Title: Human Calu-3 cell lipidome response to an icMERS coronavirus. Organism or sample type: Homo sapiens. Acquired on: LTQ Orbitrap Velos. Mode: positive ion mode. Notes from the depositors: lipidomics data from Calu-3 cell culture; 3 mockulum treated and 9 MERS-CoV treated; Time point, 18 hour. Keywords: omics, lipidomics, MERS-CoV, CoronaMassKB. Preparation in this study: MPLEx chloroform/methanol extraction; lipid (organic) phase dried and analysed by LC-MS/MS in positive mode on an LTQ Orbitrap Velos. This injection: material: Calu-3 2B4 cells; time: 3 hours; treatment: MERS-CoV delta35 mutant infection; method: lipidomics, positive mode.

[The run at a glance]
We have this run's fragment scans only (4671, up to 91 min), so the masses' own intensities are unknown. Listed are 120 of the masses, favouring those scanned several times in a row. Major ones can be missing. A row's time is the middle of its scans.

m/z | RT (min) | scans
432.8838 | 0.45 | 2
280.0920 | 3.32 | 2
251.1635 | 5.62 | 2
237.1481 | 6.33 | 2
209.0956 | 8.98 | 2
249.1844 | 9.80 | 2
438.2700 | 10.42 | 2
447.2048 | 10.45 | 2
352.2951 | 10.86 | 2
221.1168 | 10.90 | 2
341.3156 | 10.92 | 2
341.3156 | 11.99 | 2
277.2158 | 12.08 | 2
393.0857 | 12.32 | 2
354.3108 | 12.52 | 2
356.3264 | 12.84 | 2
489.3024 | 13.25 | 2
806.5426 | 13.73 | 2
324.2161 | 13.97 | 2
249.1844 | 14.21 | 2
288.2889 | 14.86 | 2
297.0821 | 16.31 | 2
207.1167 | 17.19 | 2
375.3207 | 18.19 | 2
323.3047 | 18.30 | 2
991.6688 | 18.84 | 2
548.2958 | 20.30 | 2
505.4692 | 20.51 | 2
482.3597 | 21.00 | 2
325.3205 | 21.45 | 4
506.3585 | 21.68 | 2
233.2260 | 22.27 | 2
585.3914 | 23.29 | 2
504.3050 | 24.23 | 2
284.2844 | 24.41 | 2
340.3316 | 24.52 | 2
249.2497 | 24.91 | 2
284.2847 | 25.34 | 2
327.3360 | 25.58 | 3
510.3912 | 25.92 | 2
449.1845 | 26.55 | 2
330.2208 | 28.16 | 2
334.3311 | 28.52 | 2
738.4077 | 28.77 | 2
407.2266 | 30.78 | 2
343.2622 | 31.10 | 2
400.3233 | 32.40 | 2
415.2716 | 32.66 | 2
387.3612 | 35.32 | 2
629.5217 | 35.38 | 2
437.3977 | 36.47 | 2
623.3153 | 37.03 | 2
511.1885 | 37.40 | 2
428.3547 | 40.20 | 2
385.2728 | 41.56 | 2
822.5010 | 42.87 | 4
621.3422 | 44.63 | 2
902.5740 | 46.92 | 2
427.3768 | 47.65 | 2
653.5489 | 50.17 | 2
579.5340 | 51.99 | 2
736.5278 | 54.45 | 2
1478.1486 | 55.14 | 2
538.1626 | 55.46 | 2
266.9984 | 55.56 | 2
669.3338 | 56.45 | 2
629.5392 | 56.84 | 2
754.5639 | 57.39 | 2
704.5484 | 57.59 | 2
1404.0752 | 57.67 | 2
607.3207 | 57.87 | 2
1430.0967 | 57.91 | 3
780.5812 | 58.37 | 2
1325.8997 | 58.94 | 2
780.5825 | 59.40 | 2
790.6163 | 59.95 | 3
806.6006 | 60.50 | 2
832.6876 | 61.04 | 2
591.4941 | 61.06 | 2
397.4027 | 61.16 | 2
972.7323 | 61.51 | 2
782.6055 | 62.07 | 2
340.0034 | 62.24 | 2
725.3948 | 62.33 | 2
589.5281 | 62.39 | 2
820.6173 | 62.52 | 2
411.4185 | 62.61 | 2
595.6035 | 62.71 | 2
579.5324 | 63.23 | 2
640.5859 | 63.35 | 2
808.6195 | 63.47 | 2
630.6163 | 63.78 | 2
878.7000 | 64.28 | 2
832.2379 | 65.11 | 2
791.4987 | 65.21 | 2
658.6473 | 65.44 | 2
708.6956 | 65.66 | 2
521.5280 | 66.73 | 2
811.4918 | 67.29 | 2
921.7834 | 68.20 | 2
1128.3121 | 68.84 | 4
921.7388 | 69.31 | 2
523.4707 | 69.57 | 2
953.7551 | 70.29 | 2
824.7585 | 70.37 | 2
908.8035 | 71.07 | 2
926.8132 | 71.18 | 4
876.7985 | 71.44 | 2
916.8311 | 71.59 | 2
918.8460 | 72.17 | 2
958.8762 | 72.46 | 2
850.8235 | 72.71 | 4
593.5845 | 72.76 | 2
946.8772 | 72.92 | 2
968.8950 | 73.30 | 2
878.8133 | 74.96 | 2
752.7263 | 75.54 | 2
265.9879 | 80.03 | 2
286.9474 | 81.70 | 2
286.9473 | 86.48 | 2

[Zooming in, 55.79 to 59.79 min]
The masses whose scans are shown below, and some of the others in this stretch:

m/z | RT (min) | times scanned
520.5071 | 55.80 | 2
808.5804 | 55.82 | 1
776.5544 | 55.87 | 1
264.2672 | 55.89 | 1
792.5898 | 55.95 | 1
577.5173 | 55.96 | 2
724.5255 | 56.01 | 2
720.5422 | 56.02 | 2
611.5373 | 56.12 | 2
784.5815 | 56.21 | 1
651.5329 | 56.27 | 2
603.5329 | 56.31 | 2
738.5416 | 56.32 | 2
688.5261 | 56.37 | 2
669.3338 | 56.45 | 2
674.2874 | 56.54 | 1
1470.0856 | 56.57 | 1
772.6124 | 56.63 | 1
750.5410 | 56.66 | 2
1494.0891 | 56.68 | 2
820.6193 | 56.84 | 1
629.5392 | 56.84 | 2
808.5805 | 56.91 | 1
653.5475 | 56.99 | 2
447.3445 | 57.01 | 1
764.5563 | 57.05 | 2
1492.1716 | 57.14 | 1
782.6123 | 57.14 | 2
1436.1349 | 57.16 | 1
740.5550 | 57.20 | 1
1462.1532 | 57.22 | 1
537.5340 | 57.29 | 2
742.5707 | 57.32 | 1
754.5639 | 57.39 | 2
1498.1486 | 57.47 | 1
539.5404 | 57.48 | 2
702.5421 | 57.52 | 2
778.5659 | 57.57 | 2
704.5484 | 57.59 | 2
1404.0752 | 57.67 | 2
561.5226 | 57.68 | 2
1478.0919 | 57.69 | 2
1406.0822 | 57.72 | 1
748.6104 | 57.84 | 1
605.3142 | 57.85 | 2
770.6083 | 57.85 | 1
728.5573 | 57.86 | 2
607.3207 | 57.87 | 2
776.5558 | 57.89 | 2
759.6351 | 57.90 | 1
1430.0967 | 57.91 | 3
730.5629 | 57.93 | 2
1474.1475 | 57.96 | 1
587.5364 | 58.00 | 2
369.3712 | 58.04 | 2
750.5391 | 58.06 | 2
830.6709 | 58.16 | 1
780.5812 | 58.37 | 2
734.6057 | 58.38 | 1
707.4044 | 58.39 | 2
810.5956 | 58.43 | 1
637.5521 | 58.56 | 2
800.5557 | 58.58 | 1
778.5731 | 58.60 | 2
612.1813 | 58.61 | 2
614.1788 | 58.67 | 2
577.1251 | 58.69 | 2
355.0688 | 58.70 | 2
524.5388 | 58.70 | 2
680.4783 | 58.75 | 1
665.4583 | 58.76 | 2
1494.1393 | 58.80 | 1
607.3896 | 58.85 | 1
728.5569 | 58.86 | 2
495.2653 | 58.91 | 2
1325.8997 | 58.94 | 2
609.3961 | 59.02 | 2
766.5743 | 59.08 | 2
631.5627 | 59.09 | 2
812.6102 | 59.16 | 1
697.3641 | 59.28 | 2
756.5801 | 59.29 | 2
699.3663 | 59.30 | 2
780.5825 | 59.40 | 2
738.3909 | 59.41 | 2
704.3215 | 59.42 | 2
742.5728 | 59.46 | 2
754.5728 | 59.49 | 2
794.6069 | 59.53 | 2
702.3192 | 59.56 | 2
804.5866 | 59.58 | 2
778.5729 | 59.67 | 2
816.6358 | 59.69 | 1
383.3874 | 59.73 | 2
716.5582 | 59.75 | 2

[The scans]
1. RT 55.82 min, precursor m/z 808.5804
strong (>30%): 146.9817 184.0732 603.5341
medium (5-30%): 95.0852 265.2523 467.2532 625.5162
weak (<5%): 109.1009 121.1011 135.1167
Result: A weak lead: PC 36:2, C44H84NO8P, [M+Na]+. This scan alone may not settle the call. Estimated probability 0.66.
Assigned peaks: 603.5341 C39H71O4+ | 467.2532 C23H41NaO6P+ | 265.2523 C18H33O+ | 146.9817 C2H5NaO4P+ | 135.1167 C10H15+ | 109.1009 C8H13+ | 95.0852 C7H11+

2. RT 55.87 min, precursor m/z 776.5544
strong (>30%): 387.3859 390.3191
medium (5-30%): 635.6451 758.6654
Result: Best ion formula, uncertain: C45H79NO7P+. This scan alone may not settle the call.

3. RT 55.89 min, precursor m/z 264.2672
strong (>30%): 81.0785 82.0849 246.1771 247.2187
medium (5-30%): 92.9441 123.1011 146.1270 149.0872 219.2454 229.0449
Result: Best ion formula, uncertain: C18H34N+. Possibly formed in the source. Some main peaks are unassigned, so the spectrum may be mixed.

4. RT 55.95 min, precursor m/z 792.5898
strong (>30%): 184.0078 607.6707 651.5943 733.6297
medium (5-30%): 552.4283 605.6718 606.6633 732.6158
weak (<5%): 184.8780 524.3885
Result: Best ion formula, uncertain: C46H83NO7P+. This scan alone may not settle the call. Estimated probability 0.77.
Assigned peaks: 651.5943 C44H77NO2+•

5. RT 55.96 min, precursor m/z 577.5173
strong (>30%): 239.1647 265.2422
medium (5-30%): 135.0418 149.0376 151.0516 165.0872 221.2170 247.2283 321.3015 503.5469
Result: Ion formula C37H69O4+; adduct and structure open. This scan alone may not settle the call.

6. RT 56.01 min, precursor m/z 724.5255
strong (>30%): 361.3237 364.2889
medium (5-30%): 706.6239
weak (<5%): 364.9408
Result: Ion formula C41H75NO7P+; adduct and structure open. This scan alone may not settle the call. Estimated probability 0.98.

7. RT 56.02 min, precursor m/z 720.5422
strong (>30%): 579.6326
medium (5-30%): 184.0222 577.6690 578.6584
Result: Best ion formula, uncertain: C39H77NO8P+. The selected precursor is its M+2 isotope peak.

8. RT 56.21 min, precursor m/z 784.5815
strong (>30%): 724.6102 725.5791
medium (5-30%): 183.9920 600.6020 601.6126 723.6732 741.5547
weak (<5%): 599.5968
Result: Best ion formula, uncertain: C44H83NO8P+. This scan alone may not settle the call.

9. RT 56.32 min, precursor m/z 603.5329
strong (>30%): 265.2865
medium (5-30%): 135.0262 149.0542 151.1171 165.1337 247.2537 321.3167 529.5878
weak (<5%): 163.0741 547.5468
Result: Ion formula C39H71O4+; adduct and structure open. This scan alone may not settle the call.

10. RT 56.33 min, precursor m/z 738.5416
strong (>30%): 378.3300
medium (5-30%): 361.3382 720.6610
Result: Ion formula C42H77NO7P+; adduct and structure open. This scan alone may not settle the call.

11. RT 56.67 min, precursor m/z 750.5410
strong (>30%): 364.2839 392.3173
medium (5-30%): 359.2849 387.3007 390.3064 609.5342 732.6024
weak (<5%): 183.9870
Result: Best ion formula, uncertain: C43H77NO7P+. This scan alone may not settle the call.

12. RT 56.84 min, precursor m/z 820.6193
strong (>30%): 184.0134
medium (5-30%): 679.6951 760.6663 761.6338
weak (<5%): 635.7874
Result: Best ion formula, uncertain: C48H87NO7P+. This scan alone may not settle the call. Estimated probability 0.70.

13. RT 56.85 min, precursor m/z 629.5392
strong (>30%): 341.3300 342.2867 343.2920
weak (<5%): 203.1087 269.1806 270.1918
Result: Best ion formula, uncertain: C41H71O4+. The selected precursor is its M+2 isotope peak.

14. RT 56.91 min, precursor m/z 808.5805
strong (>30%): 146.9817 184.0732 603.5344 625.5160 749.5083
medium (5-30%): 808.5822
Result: Best ion formula, uncertain: C44H84NNaO8P+. This scan alone may not settle the call. Estimated probability 0.75.
Assigned peaks: 808.5822 C44H84NNaO8P+ (precursor) | 749.5083 C41H75NaO8P+ (C3H9N lost) | 603.5344 C39H71O4+ | 146.9817 C2H5NaO4P+

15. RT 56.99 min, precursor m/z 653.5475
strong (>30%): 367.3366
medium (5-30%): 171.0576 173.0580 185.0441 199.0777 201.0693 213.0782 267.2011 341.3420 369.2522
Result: Ion formula C43H73O4+; adduct and structure open. This scan alone may not settle the call. Estimated probability 0.96.
Assigned peaks: 367.3366 C27H43+ | 341.3420 C22H45O2+ | 201.0693 C16H9+

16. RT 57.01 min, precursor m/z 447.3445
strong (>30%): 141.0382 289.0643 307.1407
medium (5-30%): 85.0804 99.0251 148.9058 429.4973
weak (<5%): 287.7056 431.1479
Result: Best ion formula, uncertain: C28H47O4+. This scan alone may not settle the call. Some main peaks are unassigned, so the spectrum may be mixed.

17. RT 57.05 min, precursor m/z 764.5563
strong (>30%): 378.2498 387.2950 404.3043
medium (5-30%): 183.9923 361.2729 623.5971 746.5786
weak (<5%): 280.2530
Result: Ion formula C44H79NO7P+; adduct and structure open. This scan alone may not settle the call.

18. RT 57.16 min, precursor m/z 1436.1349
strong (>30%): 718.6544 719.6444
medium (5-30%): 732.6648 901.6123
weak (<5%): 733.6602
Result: Best ion formula, uncertain: C80H161N2O14P2+. This ion alone may not settle the call. Some main peaks are unassigned, so the spectrum may be mixed.

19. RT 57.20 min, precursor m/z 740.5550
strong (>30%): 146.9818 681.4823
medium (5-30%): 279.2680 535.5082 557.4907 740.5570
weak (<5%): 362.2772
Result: C40H80NNaO7P+; most likely C40H80NO7P as [M+Na]+. No structure assigned. Estimated probability 0.87. Class: Glycerophospholipids.
Assigned peaks: 740.5570 C40H80NNaO7P+ (precursor) | 681.4823 C37H71NaO7P+ (C3H9N lost) | 535.5082 C35H67O3+ | 279.2680 C19H35O+ | 146.9818 C2H5NaO4P+

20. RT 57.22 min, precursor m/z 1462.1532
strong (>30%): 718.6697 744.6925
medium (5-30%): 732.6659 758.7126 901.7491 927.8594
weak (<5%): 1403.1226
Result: Best ion formula, uncertain: C80H164N2NaO14P2+. This ion alone may not settle the call. Some main peaks are unassigned, so the spectrum may be mixed.

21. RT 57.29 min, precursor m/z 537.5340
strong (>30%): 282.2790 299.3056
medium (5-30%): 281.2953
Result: Likely N-[2-(hexadecanoylamino)ethyl]hexadecanamide, CCCCCCCCCCCCCCCC(=O)NCCNC(=O)CCCCCCCCCCCCCCC or a close isomer (C34H68N2O2, [M+H]+). Estimated probability 0.73.
Assigned peaks: 299.3056 C18H39N2O+ | 282.2790 C18H36NO+ | 281.2953 C18H37N2+

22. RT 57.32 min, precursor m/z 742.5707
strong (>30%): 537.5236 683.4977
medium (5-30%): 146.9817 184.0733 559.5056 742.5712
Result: Best ion formula, uncertain: C40H82NNaO7P+. Estimated probability 0.71.
Assigned peaks: 742.5712 C40H82NNaO7P+ (precursor) | 683.4977 C37H73NaO7P+ (C3H9N lost) | 537.5236 C35H69O3+ | 146.9817 C2H5NaO4P+

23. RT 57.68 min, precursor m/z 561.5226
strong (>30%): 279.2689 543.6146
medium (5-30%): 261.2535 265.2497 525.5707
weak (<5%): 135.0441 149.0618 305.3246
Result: C37H69O3+; most likely C37H68O3 as [M+H]+. No structure assigned. This scan alone may not settle the call. Estimated probability 0.76.
Assigned peaks: 279.2689 C19H35O+ | 135.0441 C8H7O2+

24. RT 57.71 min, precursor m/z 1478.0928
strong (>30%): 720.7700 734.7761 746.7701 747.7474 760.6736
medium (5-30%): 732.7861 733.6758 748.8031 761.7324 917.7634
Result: Best ion formula, uncertain: C82H156N2NaO14P2+. This ion alone may not settle the call. Some main peaks are unassigned, so the spectrum may be mixed.

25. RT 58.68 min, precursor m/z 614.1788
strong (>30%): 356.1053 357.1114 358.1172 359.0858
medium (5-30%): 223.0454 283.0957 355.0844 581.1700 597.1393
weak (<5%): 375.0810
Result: Tentative formulas, best first: C29H32N3O10S+, score 0.13.

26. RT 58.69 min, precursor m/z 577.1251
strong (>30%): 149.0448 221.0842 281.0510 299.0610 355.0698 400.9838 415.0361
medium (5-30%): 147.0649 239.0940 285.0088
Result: Low-mass fragments fit 147.0649 C6H11O4+.

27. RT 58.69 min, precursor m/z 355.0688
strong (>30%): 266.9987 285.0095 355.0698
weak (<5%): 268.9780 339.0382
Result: Likely siloxane background ion. Estimated probability 0.95.

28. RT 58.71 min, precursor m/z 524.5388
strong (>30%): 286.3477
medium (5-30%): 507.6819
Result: Best ion formula, uncertain: C34H70NO2+. Some main peaks are unassigned, so the spectrum may be mixed.

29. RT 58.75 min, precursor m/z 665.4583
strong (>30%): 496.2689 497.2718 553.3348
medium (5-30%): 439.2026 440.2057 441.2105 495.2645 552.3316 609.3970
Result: Best ion formula, uncertain: C42H64O4P+. The selected precursor is its M+2 isotope peak.

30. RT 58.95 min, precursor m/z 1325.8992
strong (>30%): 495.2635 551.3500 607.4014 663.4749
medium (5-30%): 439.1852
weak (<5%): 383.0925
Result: Best ion formula, uncertain: C84H127O8P2+. This ion alone may not settle the call. Some main peaks are unassigned, so the spectrum may be mixed.

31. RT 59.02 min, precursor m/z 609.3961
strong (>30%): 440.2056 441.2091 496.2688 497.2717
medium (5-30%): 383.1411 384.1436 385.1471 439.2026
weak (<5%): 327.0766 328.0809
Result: Best ion formula, uncertain: C38H56O4P+. The selected precursor is its M+2 isotope peak.

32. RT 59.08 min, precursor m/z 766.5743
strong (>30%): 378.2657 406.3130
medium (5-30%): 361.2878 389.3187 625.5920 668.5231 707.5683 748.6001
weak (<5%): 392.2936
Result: Ion formula C44H81NO7P+; adduct and structure open. This scan alone may not settle the call.

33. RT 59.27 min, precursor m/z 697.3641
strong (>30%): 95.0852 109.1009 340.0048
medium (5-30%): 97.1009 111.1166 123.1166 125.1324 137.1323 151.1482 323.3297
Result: Low-mass fragments fit 151.1482 C11H19+, 137.1323 C10H17+, 125.1324 C9H17+, 123.1166 C9H15+, 111.1166 C8H15+, 109.1009 C8H13+, 97.1009 C7H13+, 95.0852 C7H11+.

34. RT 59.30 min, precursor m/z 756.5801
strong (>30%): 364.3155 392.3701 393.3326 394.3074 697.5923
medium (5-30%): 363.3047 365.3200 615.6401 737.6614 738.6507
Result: Best ion formula, uncertain: C43H81NO7P+. The selected precursor is its M+2 isotope peak.

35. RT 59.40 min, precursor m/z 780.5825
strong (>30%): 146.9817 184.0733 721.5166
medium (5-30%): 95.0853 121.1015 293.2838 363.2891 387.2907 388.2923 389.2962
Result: Low-mass fragments fit 121.1015 C9H13+, 95.0853 C7H11+.

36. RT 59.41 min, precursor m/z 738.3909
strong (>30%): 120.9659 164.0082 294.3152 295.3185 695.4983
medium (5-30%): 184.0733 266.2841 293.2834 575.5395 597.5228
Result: No annotation.

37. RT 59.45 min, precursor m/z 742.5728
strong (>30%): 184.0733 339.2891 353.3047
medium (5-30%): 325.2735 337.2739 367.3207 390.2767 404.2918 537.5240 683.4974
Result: Best ion formula, uncertain: C42H81NO7P+.
Assigned peaks: 537.5240 C35H69O3+ | 404.2918 C21H43NO4P+ | 390.2767 C20H41NO4P+ | 367.3207 C23H43O3+ | 353.3047 C22H41O3+ | 339.2891 C21H39O3+ | 337.2739 C21H37O3+ | 325.2735 C20H37O3+ | 184.0733 C5H15NO4P+

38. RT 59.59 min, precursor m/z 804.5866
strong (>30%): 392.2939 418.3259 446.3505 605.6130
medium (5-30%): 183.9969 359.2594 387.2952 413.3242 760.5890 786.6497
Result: Ion formula C47H83NO7P+; adduct and structure open. This scan alone may not settle the call.

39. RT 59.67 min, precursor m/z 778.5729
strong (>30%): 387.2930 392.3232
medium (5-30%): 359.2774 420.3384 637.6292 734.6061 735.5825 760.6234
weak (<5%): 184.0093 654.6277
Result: Best ion formula, uncertain: C45H81NO7P+.

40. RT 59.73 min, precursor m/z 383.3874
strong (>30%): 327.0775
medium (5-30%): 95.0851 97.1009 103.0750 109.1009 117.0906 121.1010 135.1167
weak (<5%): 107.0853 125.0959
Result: C25H51O2+; most likely C25H50O2 as [M+H]+. No structure assigned. Some main peaks are unassigned, so the spectrum may be mixed.

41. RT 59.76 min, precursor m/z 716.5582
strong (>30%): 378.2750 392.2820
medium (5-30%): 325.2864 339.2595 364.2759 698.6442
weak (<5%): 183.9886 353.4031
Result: C40H79NO7P+; most likely C40H78NO7P as [M+H]+. No structure assigned. This scan alone may not settle the call. Estimated probability 0.91.
Assigned peaks: 378.2750 C19H41NO4P+

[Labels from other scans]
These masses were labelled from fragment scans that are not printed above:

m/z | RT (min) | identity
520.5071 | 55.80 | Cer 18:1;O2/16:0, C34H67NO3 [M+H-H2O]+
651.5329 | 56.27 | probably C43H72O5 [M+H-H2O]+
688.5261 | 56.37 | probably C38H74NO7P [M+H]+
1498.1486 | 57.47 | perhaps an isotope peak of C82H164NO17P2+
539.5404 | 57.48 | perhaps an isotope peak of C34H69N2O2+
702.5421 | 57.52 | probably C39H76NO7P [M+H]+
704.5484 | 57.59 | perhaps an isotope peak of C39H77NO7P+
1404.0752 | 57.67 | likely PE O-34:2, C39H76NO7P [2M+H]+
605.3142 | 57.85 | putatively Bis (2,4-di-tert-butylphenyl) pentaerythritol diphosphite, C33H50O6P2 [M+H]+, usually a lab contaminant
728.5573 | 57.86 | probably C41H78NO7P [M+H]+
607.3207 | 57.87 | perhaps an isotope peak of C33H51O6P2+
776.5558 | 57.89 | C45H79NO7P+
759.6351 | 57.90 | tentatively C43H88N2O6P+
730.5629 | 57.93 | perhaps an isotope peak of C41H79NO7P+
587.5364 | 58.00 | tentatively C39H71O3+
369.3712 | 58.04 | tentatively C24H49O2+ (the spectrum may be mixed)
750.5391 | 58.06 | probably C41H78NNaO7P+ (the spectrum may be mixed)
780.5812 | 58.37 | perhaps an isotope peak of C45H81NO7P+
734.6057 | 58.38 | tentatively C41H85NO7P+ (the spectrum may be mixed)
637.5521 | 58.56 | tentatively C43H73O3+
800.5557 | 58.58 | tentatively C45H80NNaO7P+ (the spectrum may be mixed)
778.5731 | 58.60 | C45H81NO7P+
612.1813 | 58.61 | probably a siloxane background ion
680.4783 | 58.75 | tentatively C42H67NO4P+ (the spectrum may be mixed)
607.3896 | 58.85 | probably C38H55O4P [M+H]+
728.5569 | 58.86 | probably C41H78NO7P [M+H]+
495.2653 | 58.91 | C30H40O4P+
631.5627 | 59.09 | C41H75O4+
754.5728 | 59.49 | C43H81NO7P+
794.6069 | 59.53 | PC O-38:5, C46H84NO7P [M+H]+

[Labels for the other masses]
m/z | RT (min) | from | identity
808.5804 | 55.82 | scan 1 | tentatively PC 36:2, C44H84NO8P [M+Na]+
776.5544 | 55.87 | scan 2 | tentatively C45H79NO7P+
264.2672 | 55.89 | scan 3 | tentatively C18H34N+ (the spectrum may be mixed)
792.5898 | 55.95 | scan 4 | tentatively C46H83NO7P+
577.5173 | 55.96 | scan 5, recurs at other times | probably C37H69O4+ (perhaps background, or a peak's tail)
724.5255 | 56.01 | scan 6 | probably C41H75NO7P+
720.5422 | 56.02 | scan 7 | perhaps an isotope peak of C39H77NO8P+
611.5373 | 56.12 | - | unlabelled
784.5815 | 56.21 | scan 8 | tentatively C44H83NO8P+
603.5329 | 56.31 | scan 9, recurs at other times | probably C39H71O4+ (perhaps background, or a peak's tail)
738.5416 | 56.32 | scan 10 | probably C42H77NO7P+
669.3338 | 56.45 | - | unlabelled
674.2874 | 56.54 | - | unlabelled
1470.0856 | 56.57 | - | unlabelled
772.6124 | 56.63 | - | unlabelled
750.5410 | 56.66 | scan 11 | tentatively C43H77NO7P+
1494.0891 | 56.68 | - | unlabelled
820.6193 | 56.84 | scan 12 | tentatively C48H87NO7P+
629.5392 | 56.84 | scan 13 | perhaps an isotope peak of C41H71O4+
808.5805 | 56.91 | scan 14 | tentatively C44H84NNaO8P+
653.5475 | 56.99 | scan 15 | probably C43H73O4+
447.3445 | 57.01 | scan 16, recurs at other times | tentatively C28H47O4+ (the spectrum may be mixed) (perhaps background, or a peak's tail)
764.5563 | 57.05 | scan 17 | probably C44H79NO7P+
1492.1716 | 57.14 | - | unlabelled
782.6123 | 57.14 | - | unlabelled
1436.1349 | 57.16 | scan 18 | tentatively C80H161N2O14P2+ (the spectrum may be mixed)
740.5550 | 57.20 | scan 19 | probably C40H80NO7P [M+Na]+
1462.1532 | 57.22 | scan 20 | tentatively C80H164N2NaO14P2+ (the spectrum may be mixed)
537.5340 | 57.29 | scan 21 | likely N-[2-(hexadecanoylamino)ethyl]hexadecanamide or an isomer, C34H68N2O2 [M+H]+, usually a lab contaminant
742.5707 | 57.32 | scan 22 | tentatively C40H82NNaO7P+
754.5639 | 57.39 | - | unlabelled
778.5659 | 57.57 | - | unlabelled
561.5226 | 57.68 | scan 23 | probably C37H68O3 [M+H]+
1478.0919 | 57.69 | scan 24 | tentatively C82H156N2NaO14P2+ (the spectrum may be mixed)
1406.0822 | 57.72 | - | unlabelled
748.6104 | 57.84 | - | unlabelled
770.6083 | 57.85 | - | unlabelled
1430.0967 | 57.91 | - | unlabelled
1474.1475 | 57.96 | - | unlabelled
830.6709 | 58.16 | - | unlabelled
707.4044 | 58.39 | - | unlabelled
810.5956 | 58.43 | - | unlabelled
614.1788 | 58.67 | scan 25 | unlabelled
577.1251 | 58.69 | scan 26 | unlabelled
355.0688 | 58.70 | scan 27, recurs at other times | probably a siloxane background ion (perhaps background, or a peak's tail)
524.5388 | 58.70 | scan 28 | tentatively C34H70NO2+ (the spectrum may be mixed)
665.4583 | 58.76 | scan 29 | perhaps an isotope peak of C42H64O4P+
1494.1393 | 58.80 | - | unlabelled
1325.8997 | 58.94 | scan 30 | tentatively C84H127O8P2+ (the spectrum may be mixed)
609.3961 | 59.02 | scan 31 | perhaps an isotope peak of C38H56O4P+
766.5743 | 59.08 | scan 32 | probably C44H81NO7P+
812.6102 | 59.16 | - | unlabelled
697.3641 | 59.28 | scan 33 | unlabelled
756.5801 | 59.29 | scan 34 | perhaps an isotope peak of C43H81NO7P+
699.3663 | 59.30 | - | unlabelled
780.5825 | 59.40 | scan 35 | unlabelled
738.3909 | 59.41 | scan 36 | unlabelled
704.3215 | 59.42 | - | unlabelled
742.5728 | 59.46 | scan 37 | tentatively C42H81NO7P+
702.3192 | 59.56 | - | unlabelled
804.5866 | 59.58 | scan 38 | probably C47H83NO7P+
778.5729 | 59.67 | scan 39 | tentatively C45H81NO7P+
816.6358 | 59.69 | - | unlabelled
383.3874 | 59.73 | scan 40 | probably C25H50O2 [M+H]+ (the spectrum may be mixed)
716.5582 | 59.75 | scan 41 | probably C40H78NO7P [M+H]+